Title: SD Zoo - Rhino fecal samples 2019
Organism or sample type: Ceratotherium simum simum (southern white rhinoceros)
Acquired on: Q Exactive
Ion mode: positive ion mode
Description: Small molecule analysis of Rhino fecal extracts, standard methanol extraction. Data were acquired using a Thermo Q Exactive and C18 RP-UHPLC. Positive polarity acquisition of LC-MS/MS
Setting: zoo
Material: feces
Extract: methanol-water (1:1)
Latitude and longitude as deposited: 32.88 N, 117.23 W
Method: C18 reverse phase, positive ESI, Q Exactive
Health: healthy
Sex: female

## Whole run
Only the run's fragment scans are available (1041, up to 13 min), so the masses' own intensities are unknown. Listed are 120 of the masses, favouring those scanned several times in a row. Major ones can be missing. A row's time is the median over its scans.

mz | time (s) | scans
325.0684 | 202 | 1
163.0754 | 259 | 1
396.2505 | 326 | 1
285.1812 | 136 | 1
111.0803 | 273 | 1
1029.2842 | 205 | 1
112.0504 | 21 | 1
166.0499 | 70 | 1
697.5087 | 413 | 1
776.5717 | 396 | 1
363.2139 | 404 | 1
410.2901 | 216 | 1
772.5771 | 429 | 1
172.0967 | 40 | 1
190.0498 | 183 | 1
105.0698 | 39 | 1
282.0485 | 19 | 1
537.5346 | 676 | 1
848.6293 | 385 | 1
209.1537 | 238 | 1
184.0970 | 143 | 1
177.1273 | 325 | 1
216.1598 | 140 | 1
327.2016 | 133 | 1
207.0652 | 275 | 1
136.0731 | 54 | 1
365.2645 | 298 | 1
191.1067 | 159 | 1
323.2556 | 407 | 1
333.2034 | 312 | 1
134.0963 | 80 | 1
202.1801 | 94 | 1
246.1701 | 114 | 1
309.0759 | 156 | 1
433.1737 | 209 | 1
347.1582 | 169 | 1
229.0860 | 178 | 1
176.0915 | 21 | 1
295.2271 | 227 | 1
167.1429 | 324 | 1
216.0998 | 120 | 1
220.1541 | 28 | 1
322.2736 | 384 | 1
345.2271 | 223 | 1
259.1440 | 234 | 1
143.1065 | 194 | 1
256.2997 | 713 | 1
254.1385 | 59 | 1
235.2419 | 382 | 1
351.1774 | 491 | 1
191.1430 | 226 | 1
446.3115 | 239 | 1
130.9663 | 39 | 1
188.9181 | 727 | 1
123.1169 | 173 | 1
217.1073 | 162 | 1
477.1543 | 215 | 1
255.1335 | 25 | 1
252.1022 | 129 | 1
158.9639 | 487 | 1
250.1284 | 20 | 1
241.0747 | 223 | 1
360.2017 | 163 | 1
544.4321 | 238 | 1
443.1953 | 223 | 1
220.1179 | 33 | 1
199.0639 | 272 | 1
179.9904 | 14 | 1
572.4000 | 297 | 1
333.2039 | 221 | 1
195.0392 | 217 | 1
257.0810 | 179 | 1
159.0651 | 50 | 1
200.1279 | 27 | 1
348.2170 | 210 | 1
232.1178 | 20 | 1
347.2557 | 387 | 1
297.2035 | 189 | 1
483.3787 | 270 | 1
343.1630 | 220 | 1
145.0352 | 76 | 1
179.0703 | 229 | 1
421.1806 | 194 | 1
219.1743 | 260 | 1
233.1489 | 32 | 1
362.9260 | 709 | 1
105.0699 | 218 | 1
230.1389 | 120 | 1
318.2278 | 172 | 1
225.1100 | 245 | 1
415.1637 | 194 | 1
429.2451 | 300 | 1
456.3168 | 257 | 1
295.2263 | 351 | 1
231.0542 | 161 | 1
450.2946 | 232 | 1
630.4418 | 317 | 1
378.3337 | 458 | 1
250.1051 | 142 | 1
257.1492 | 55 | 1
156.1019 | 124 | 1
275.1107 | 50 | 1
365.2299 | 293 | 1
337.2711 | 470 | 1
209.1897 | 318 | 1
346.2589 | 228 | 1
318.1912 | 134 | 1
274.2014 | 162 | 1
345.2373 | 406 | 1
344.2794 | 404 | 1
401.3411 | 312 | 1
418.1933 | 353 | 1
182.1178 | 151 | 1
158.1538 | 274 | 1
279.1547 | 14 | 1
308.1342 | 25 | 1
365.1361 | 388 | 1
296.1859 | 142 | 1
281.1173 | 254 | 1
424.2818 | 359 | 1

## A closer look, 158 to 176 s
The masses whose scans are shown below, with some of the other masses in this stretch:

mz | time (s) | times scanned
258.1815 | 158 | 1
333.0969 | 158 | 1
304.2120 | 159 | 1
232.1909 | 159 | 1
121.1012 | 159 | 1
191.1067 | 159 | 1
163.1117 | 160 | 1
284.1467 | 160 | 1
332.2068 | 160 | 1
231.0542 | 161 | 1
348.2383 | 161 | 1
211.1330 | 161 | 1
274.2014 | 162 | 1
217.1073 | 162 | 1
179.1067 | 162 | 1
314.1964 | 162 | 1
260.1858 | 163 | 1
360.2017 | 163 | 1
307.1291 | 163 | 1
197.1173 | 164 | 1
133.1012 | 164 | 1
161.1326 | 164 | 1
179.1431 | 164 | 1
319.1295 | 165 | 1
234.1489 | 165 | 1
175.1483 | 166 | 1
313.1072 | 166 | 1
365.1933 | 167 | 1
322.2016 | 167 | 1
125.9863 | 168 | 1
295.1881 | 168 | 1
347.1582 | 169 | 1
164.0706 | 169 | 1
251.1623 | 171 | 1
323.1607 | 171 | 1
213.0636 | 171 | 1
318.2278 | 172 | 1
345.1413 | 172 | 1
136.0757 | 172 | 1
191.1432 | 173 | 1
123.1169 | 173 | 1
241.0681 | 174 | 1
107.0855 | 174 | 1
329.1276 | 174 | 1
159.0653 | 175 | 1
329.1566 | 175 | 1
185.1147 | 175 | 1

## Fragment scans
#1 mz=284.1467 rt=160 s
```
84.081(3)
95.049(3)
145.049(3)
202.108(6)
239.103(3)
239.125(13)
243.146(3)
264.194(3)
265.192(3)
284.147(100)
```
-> Tentative composition C12H23NNaO5+.
Peak formulas, by exact mass: 84.081: C5H10N+; 95.049: C6H7O+; 145.049: C6H9O4+; 202.108: C9H16NO4+ (C3H7NaO lost); 239.125: C11H20NaO4+ (CH3NO lost); 284.147: C12H23NNaO5+ (precursor)

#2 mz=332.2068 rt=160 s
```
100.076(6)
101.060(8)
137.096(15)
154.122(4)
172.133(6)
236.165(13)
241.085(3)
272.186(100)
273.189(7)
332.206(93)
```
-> Likely formula C16H29NO6 ([M+H]+, ion C16H30NO6+).
Peak formulas, by exact mass: 100.076: C5H10NO+; 101.060: C5H9O2+; 137.096: C9H13O+; 154.122: C9H16NO+; 172.133: C9H18NO2+; 236.165: C14H22NO2+; 272.186: C14H26NO4+ (C2H4O2 lost); 332.206: C16H30NO6+ (precursor)

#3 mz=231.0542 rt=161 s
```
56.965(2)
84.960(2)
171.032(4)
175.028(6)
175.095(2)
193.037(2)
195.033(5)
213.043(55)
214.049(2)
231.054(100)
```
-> Likely metal adduct ion.

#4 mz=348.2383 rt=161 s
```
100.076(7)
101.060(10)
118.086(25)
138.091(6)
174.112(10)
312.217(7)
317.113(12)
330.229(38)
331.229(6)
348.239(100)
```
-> Likely formula C17H33NO6 ([M+H]+, ion C17H34NO6+). Likely class: Fatty Acyls.
Peak formulas, by exact mass: 100.076: C5H10NO+; 101.060: C5H9O2+; 118.086: C5H12NO2+; 138.091: C8H12NO+; 174.112: C8H16NO3+; 312.217: C17H30NO4+ (2 H2O lost); 330.229: C17H32NO5+ (H2O lost); 348.239: C17H34NO6+ (precursor)

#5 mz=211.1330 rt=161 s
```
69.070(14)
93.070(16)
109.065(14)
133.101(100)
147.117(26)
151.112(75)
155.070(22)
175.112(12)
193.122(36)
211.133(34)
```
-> [M+H]+, C12H18O3, CCC=CCC1C(=O)CCC1CC(=O)O, Jasmonic acid [level 2]. Compound class: Lipids and lipid-like molecules / Fatty Acyls.
Peak formulas, by exact mass: 69.070: C5H9+ from *CC=CCC; 93.070: C7H9+; 109.065: C7H9O+; 133.101: C10H13+ (C2H6O3 lost); 147.117: C11H15+ (CH2O2 + H2O lost); 151.112: C10H15O+ from *C1CCC(=O)C1CC=CCC; 155.070: C8H11O3+ from *CC1C(=O)CCC1CC(=O)O; 175.112: C12H15O+ (2 H2O lost); 193.122: C12H17O2+ (H2O lost); 211.133: C12H19O3+ (precursor)

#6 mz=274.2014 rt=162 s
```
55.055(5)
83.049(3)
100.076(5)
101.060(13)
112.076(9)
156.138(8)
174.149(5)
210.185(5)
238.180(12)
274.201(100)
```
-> Likely formula C14H27NO4 ([M+H]+, ion C14H28NO4+). Likely class: Fatty Acyls.
Possible structures for C14H27NO4 [M+H]+ (probability): O=C(O)CCCCCCCCNCCCCC(=O)O (in silico): 16%; other: 84%
Peak formulas, by exact mass: 55.055: C4H7+; 83.049: C5H7O+; 100.076: C5H10NO+; 101.060: C5H9O2+; 112.076: C6H10NO+; 156.138: C9H18NO+; 174.149: C9H20NO2+; 210.185: C13H24NO+ (CH2O2 + H2O lost); 238.180: C14H24NO2+ (2 H2O lost); 274.201: C14H28NO4+ (precursor)

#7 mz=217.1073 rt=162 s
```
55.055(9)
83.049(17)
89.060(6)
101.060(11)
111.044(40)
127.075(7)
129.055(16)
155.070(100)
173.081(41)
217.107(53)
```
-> The ion is C10H17O5+.
Peak formulas, by exact mass: 55.055: C4H7+; 83.049: C5H7O+; 89.060: C4H9O2+; 101.060: C5H9O2+; 111.044: C6H7O2+; 127.075: C7H11O2+ (C3H6O3 lost); 129.055: C6H9O3+ (C4H8O2 lost); 155.070: C8H11O3+ (C2H6O2 lost); 173.081: C8H13O4+ (C2H4O lost); 217.107: C10H17O5+ (precursor)

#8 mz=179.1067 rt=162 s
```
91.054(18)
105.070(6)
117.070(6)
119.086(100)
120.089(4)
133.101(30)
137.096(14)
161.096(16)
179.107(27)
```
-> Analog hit: 3-hydroxy-4,6-nonadienoic acid | CCC=CC=CC(O)CC(=O)O | [M+H-H2O]+ | delta +26.0157 | +C2H2. (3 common, 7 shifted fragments) Ion formula C11H15O2+. Suggests C2H2 more (two carbons and a double bond). The scaffold is a hypothesis.
Peak formulas, by exact mass: 91.054: C7H7+ (C4H8O2 lost); 105.070: C8H9+ (C3H6O2 lost); 117.070: C9H9+ (C2H6O2 lost); 119.086: C9H11+ (C2H4O2 lost); 133.101: C10H13+ (CH2O2 lost); 137.096: C9H13O+ (C2H2O lost); 161.096: C11H13O+ (H2O lost); 179.107: C11H15O2+ (precursor)

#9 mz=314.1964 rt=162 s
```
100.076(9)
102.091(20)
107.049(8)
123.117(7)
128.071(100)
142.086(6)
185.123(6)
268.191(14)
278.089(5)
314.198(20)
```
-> The ion is C16H28NO5+. Likely class: Carboxylic acids and derivatives.
Peak formulas, by exact mass: 100.076: C5H10NO+; 102.091: C5H12NO+; 107.049: C7H7O+; 123.117: C9H15+; 128.071: C6H10NO2+; 142.086: C7H12NO2+; 268.191: C15H26NO3+ (CH2O2 lost); 314.198: C16H28NO5+ (precursor)

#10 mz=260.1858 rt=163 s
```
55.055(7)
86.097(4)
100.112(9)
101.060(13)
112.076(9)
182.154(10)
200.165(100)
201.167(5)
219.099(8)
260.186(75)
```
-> The ion is C13H26NO4+.
Peak formulas, by exact mass: 55.055: C4H7+; 86.097: C5H12N+; 100.112: C6H14N+; 101.060: C5H9O2+; 112.076: C6H10NO+; 182.154: C11H20NO+ (C2H6O3 lost); 200.165: C11H22NO2+ (C2H4O2 lost); 260.186: C13H26NO4+ (precursor)

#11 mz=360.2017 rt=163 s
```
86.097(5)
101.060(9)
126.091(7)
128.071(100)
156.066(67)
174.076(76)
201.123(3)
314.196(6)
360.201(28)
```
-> Likely formula C17H29NO7 ([M+H]+, ion C17H30NO7+). Likely class: Carboxylic acids and derivatives.
Peak formulas, by exact mass: 86.097: C5H12N+; 101.060: C5H9O2+; 126.091: C7H12NO+; 128.071: C6H10NO2+; 156.066: C7H10NO3+; 174.076: C7H12NO4+; 314.196: C16H28NO5+ (CH2O2 lost); 360.201: C17H30NO7+ (precursor)

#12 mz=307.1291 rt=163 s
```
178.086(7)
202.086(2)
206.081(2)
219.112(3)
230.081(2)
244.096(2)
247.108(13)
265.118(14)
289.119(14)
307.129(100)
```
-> Likely formula C15H18N2O5 ([M+H]+, ion C15H19N2O5+).
Peak formulas, by exact mass: 178.086: C10H12NO2+; 202.086: C12H12NO2+; 206.081: C11H12NO3+; 219.112: C12H15N2O2+ (C3H4O3 lost); 230.081: C13H12NO3+ (C2H7NO2 lost); 244.096: C14H14NO3+ (CH5NO2 lost); 247.108: C13H15N2O3+ (C2H4O2 lost); 265.118: C13H17N2O4+ (C2H2O lost); 289.119: C15H17N2O4+ (H2O lost); 307.129: C15H19N2O5+ (precursor)

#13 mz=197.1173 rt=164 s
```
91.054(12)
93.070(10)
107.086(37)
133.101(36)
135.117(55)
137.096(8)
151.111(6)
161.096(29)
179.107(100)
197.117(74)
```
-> [M+H]+, C11H16O3, CC1(C)CC(O)CC2(C)OC(=O)C=C12, Loliolide [level 2]. Compound class: Organoheterocyclic compounds > Benzofurans.
Peak formulas, by exact mass: 91.054: C7H7+; 93.070: C7H9+; 107.086: C8H11+ (C3H6O3 lost); 133.101: C10H13+ (CH2O2 + H2O lost); 135.117: C10H15+ (CH2O3 lost); 137.096: C9H13O+ (C2H4O2 lost); 151.111: C10H15O+ (CH2O2 lost); 161.096: C11H13O+ (2 H2O lost); 179.107: C11H15O2+ (H2O lost); 197.117: C11H17O3+ (precursor)

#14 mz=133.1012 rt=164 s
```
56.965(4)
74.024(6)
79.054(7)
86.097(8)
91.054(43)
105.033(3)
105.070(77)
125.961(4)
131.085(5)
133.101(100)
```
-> Neutral losses: C2H4 to 105.070, C3H6 to 91.054. By mass alone: 131.085 C10H11+, 105.070 C8H9+, 91.054 C7H7+, 79.054 C6H7+.

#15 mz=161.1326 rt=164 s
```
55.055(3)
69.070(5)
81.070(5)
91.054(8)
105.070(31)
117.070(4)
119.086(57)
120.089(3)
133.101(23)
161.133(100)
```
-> The ion is C12H17+.
Peak formulas, by exact mass: 55.055: C4H7+; 69.070: C5H9+ (C7H8 lost); 81.070: C6H9+ (C6H8 lost); 91.054: C7H7+ (C5H10 lost); 105.070: C8H9+ (C4H8 lost); 117.070: C9H9+ (C3H8 lost); 119.086: C9H11+ (C3H6 lost); 133.101: C10H13+ (C2H4 lost); 161.133: C12H17+ (precursor)

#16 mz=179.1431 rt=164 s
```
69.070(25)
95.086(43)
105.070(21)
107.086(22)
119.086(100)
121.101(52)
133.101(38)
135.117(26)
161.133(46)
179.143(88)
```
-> The ion is C12H19O+.
Peak formulas, by exact mass: 69.070: C5H9+; 95.086: C7H11+ (C5H8O lost); 105.070: C8H9+ (C4H10O lost); 107.086: C8H11+ (C4H8O lost); 119.086: C9H11+ (C3H8O lost); 121.101: C9H13+ (C3H6O lost); 133.101: C10H13+ (C2H6O lost); 135.117: C10H15+ (C2H4O lost); 161.133: C12H17+ (H2O lost); 179.143: C12H19O+ (precursor)

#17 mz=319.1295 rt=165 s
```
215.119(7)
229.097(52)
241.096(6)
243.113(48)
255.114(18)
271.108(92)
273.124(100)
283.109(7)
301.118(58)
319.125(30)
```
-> Likely formula C16H18N2O5 ([M+H]+, ion C16H19N2O5+).
Peak formulas, by exact mass: 229.097: C13H13N2O2+ (C3H6O3 lost); 243.113: C14H15N2O2+ (C2H4O3 lost); 271.108: C15H15N2O3+ (CH4O2 lost); 273.124: C15H17N2O3+ (CH2O2 lost); 301.118: C16H17N2O4+ (H2O lost); 319.125: C16H19N2O5+ (precursor)

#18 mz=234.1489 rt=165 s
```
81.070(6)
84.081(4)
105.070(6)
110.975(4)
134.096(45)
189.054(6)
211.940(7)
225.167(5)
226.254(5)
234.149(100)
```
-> The ion is C14H20NO2+.
Peak formulas, by exact mass: 81.070: C6H9+; 84.081: C5H10N+; 105.070: C8H9+; 134.096: C9H12N+; 234.149: C14H20NO2+ (precursor)

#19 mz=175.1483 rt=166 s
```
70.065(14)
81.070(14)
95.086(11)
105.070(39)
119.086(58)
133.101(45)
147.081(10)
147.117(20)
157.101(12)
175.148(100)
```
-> Neutral losses: C2H4 to 147.117, C3H6 to 133.101, C4H8 to 119.086. By mass alone: 147.117 C11H15+, 133.101 C10H13+, 119.086 C9H11+, 105.070 C8H9+, 95.086 C7H11+, 81.070 C6H9+.

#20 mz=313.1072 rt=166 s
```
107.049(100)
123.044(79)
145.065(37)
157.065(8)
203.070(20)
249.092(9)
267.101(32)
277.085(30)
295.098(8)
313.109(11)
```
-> The ion is C18H17O5+.
Peak formulas, by exact mass: 107.049: C7H7O+; 123.044: C7H7O2+; 145.065: C10H9O+; 157.065: C11H9O+; 203.070: C12H11O3+; 249.092: C17H13O2+ (CH2O2 + H2O lost); 267.101: C17H15O3+ (CH2O2 lost); 313.109: C18H17O5+ (precursor)

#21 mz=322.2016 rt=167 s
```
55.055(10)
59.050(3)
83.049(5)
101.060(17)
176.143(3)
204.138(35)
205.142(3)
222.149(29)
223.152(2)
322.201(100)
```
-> The ion is C18H28NO4+.
Peak formulas, by exact mass: 55.055: C4H7+; 59.050: C3H7O+; 83.049: C5H7O+; 101.060: C5H9O2+; 176.143: C12H18N+; 204.138: C13H18NO+; 222.149: C13H20NO2+; 322.201: C18H28NO4+ (precursor)

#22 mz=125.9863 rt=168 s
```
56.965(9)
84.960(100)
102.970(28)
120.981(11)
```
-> Likely calcium adduct ion: CaC3H4NO2+.

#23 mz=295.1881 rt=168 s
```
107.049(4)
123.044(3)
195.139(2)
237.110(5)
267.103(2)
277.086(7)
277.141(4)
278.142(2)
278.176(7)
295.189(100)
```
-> Not annotated.

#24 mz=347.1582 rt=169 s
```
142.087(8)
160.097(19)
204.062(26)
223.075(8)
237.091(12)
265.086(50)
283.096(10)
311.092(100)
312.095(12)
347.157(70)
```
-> Tentative composition C16H24N2NaO5+. Another ion of the same compound would help confirm this.

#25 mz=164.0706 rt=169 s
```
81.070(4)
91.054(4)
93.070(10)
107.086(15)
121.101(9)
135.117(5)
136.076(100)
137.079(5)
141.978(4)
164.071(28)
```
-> The ion is C9H10NO2+.
Possible structures for C9H11NO3 [M+H-H2O]+ (probability): Tyrosine, NC(Cc1ccc(O)cc1)C(=O)O: 15%; 2-(2-imino-6-oxocyclohexylidene)propanoic acid, CC(C(=O)O)=C1C(=N)CCCC1=O: 5%; CC(=O)c1c(CO)cnc(C)c1O: 4%; 3-Hydroxyphenylalanine, NC(Cc1cccc(O)c1)C(=O)O: 3%; other: 73%
Peak formulas, by exact mass: 93.070: C7H9+ (C2HNO2 lost); 136.076: C8H10NO+ (CO lost); 164.071: C9H10NO2+ (precursor)

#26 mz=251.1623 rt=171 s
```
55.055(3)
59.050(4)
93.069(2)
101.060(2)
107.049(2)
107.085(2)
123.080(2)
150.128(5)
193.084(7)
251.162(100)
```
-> Tentative composition C13H24NaO3+. A better scan would help confirm this.
Possible structures for C13H24O3 [M+Na]+ (probability): menthyl lactate, CC1CCC(C(C)C)C(OC(=O)C(C)O)C1: 21%; other: 79%
Peak formulas, by exact mass: 55.055: C4H7+; 59.050: C3H7O+; 93.069: C7H9+; 101.060: C5H9O2+; 107.049: C7H7O+; 107.085: C8H11+; 123.080: C8H11O+; 193.084: C9H14NaO3+ (C4H10 lost); 251.162: C13H24NaO3+ (precursor)

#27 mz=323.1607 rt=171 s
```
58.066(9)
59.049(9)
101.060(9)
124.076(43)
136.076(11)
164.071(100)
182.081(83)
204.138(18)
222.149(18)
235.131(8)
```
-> Tentative composition C16H23N2O5+.
Peak formulas, by exact mass: 58.066: C3H8N+; 59.049: C3H7O+; 101.060: C5H9O2+; 124.076: C7H10NO+; 136.076: C8H10NO+; 164.071: C9H10NO2+; 182.081: C9H12NO3+; 204.138: C13H18NO+; 222.149: C13H20NO2+

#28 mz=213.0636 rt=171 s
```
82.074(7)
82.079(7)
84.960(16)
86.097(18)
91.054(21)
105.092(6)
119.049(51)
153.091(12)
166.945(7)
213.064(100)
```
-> The ion is C10H10N2NaO2+. Another ion of the same compound would help confirm this.

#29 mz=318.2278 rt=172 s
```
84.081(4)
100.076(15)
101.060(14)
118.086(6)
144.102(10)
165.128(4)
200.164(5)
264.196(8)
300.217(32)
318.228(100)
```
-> Likely formula C16H31NO5 ([M+H]+, ion C16H32NO5+).
Peak formulas, by exact mass: 84.081: C5H10N+; 100.076: C5H10NO+; 101.060: C5H9O2+; 118.086: C5H12NO2+; 144.102: C7H14NO2+; 165.128: C11H17O+; 200.164: C11H22NO2+; 264.196: C16H26NO2+ (3 H2O lost); 300.217: C16H30NO4+ (H2O lost); 318.228: C16H32NO5+ (precursor)

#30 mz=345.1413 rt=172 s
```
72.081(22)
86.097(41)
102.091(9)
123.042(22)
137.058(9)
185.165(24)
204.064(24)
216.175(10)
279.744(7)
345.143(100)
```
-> Tentative composition C16H22N2NaO5+. A better scan would help confirm this.
Peak formulas, by exact mass: 72.081: C4H10N+; 86.097: C5H12N+; 102.091: C5H12NO+; 123.042: C5H8NaO2+; 137.058: C6H10NaO2+; 204.064: C9H11NNaO3+; 345.143: C16H22N2NaO5+ (precursor)

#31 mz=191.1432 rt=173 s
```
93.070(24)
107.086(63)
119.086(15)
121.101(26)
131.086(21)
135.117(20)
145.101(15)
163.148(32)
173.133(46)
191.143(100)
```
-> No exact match. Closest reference: Dihydrojasmonic Acid, CCCCCC1C(=O)CCC1CC(=O)O ([M+H-2H2O]+ 177.1274), shifted by +14.0157 (+CH2). 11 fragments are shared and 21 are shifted. That gives C13H19O+. Reads as one more CH2 (methylated form or homolog). The scaffold is a hypothesis.
Peak formulas, by exact mass: 93.070: C7H9+ (C6H10O lost); 107.086: C8H11+ (C5H8O lost); 119.086: C9H11+ (C4H8O lost); 121.101: C9H13+ (C4H6O lost); 131.086: C10H11+ (C3H8O lost); 135.117: C10H15+ (C3H4O lost); 145.101: C11H13+ (C2H6O lost); 163.148: C12H19+ (CO lost); 173.133: C13H17+ (H2O lost); 191.143: C13H19O+ (precursor)

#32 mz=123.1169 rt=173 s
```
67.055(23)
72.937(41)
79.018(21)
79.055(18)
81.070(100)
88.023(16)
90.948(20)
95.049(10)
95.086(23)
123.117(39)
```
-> The ion is C9H15+.
Peak formulas, by exact mass: 67.055: C5H7+ (C4H8 lost); 79.055: C6H7+ (C3H8 lost); 81.070: C6H9+ (C3H6 lost); 95.086: C7H11+ (C2H4 lost); 123.117: C9H15+ (precursor)

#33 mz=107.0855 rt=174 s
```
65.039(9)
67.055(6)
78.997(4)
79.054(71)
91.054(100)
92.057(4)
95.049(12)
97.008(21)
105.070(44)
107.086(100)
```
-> The ion is C8H11+.
Possible structures for C8H12O [M+H-H2O]+ (probability): 2,5-dimethylcyclohexa-2,4-dien-1-ol, CC1=CC=C(C)C(O)C1: 7%; 1,5-dimethylcyclohexa-2,4-dien-1-ol, CC1=CC=CC(C)(O)C1: 6%; 1,4-dimethylcyclohexa-2,4-dien-1-ol, CC1=CCC(C)(O)C=C1: 5%; other: 82%
Peak formulas, by exact mass: 65.039: C5H5+ (C3H6 lost); 67.055: C5H7+ (C3H4 lost); 79.054: C6H7+ (C2H4 lost); 91.054: C7H7+ (CH4 lost); 107.086: C8H11+ (precursor)

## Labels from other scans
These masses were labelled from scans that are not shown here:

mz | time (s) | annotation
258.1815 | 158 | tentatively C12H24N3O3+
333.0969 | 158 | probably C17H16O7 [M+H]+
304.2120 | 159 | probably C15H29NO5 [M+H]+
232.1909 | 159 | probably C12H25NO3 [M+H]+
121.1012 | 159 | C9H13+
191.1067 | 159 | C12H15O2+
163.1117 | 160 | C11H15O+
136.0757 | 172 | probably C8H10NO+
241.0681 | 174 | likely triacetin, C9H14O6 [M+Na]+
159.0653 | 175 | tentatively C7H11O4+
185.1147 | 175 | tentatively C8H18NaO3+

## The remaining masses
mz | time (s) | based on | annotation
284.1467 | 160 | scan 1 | tentatively C12H23NNaO5+
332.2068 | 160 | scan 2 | probably C16H29NO6 [M+H]+
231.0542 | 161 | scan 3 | probably a metal adduct ion
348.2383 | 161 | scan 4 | probably C17H33NO6 [M+H]+
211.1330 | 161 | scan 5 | putatively Jasmonic acid, C12H18O3 [M+H]+
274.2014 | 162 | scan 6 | probably C14H27NO4 [M+H]+
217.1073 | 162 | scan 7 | C10H17O5+
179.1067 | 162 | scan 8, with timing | probably [M+H-H2O]+ of the molecule that gives 197.1173 (putatively Loliolide)
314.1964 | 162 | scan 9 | C16H28NO5+
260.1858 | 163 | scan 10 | C13H26NO4+
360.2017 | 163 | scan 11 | probably C17H29NO7 [M+H]+
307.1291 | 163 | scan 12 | probably C15H18N2O5 [M+H]+
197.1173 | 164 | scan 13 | putatively Loliolide, C11H16O3 [M+H]+
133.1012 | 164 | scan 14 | not assigned
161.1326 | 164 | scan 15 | C12H17+
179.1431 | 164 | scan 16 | C12H19O+
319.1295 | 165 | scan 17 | probably C16H18N2O5 [M+H]+
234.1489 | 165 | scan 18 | C14H20NO2+
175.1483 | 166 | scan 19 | not assigned
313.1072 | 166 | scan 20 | C18H17O5+
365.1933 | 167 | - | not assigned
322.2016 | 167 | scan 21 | C18H28NO4+
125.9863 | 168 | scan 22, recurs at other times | probably a calcium adduct ion (perhaps background, or a peak's tail)
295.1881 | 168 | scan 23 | not assigned
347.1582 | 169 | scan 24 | tentatively C16H24N2NaO5+
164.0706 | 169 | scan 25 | C9H10NO2+
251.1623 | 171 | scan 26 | tentatively C13H24NaO3+
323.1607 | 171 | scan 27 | tentatively C16H23N2O5+
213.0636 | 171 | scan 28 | probably C10H10N2NaO2+
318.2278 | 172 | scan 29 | probably C16H31NO5 [M+H]+
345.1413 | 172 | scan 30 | tentatively C16H22N2NaO5+
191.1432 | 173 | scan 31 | C13H19O+
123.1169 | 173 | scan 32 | C9H15+
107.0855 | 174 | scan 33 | C8H11+
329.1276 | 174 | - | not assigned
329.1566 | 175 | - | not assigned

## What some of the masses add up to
- At 164 s, 2 masses probably come from one molecule, putatively Loliolide (C11H16O3): 197.1173 [M+H]+ and 179.1067 [M+H-H2O]+.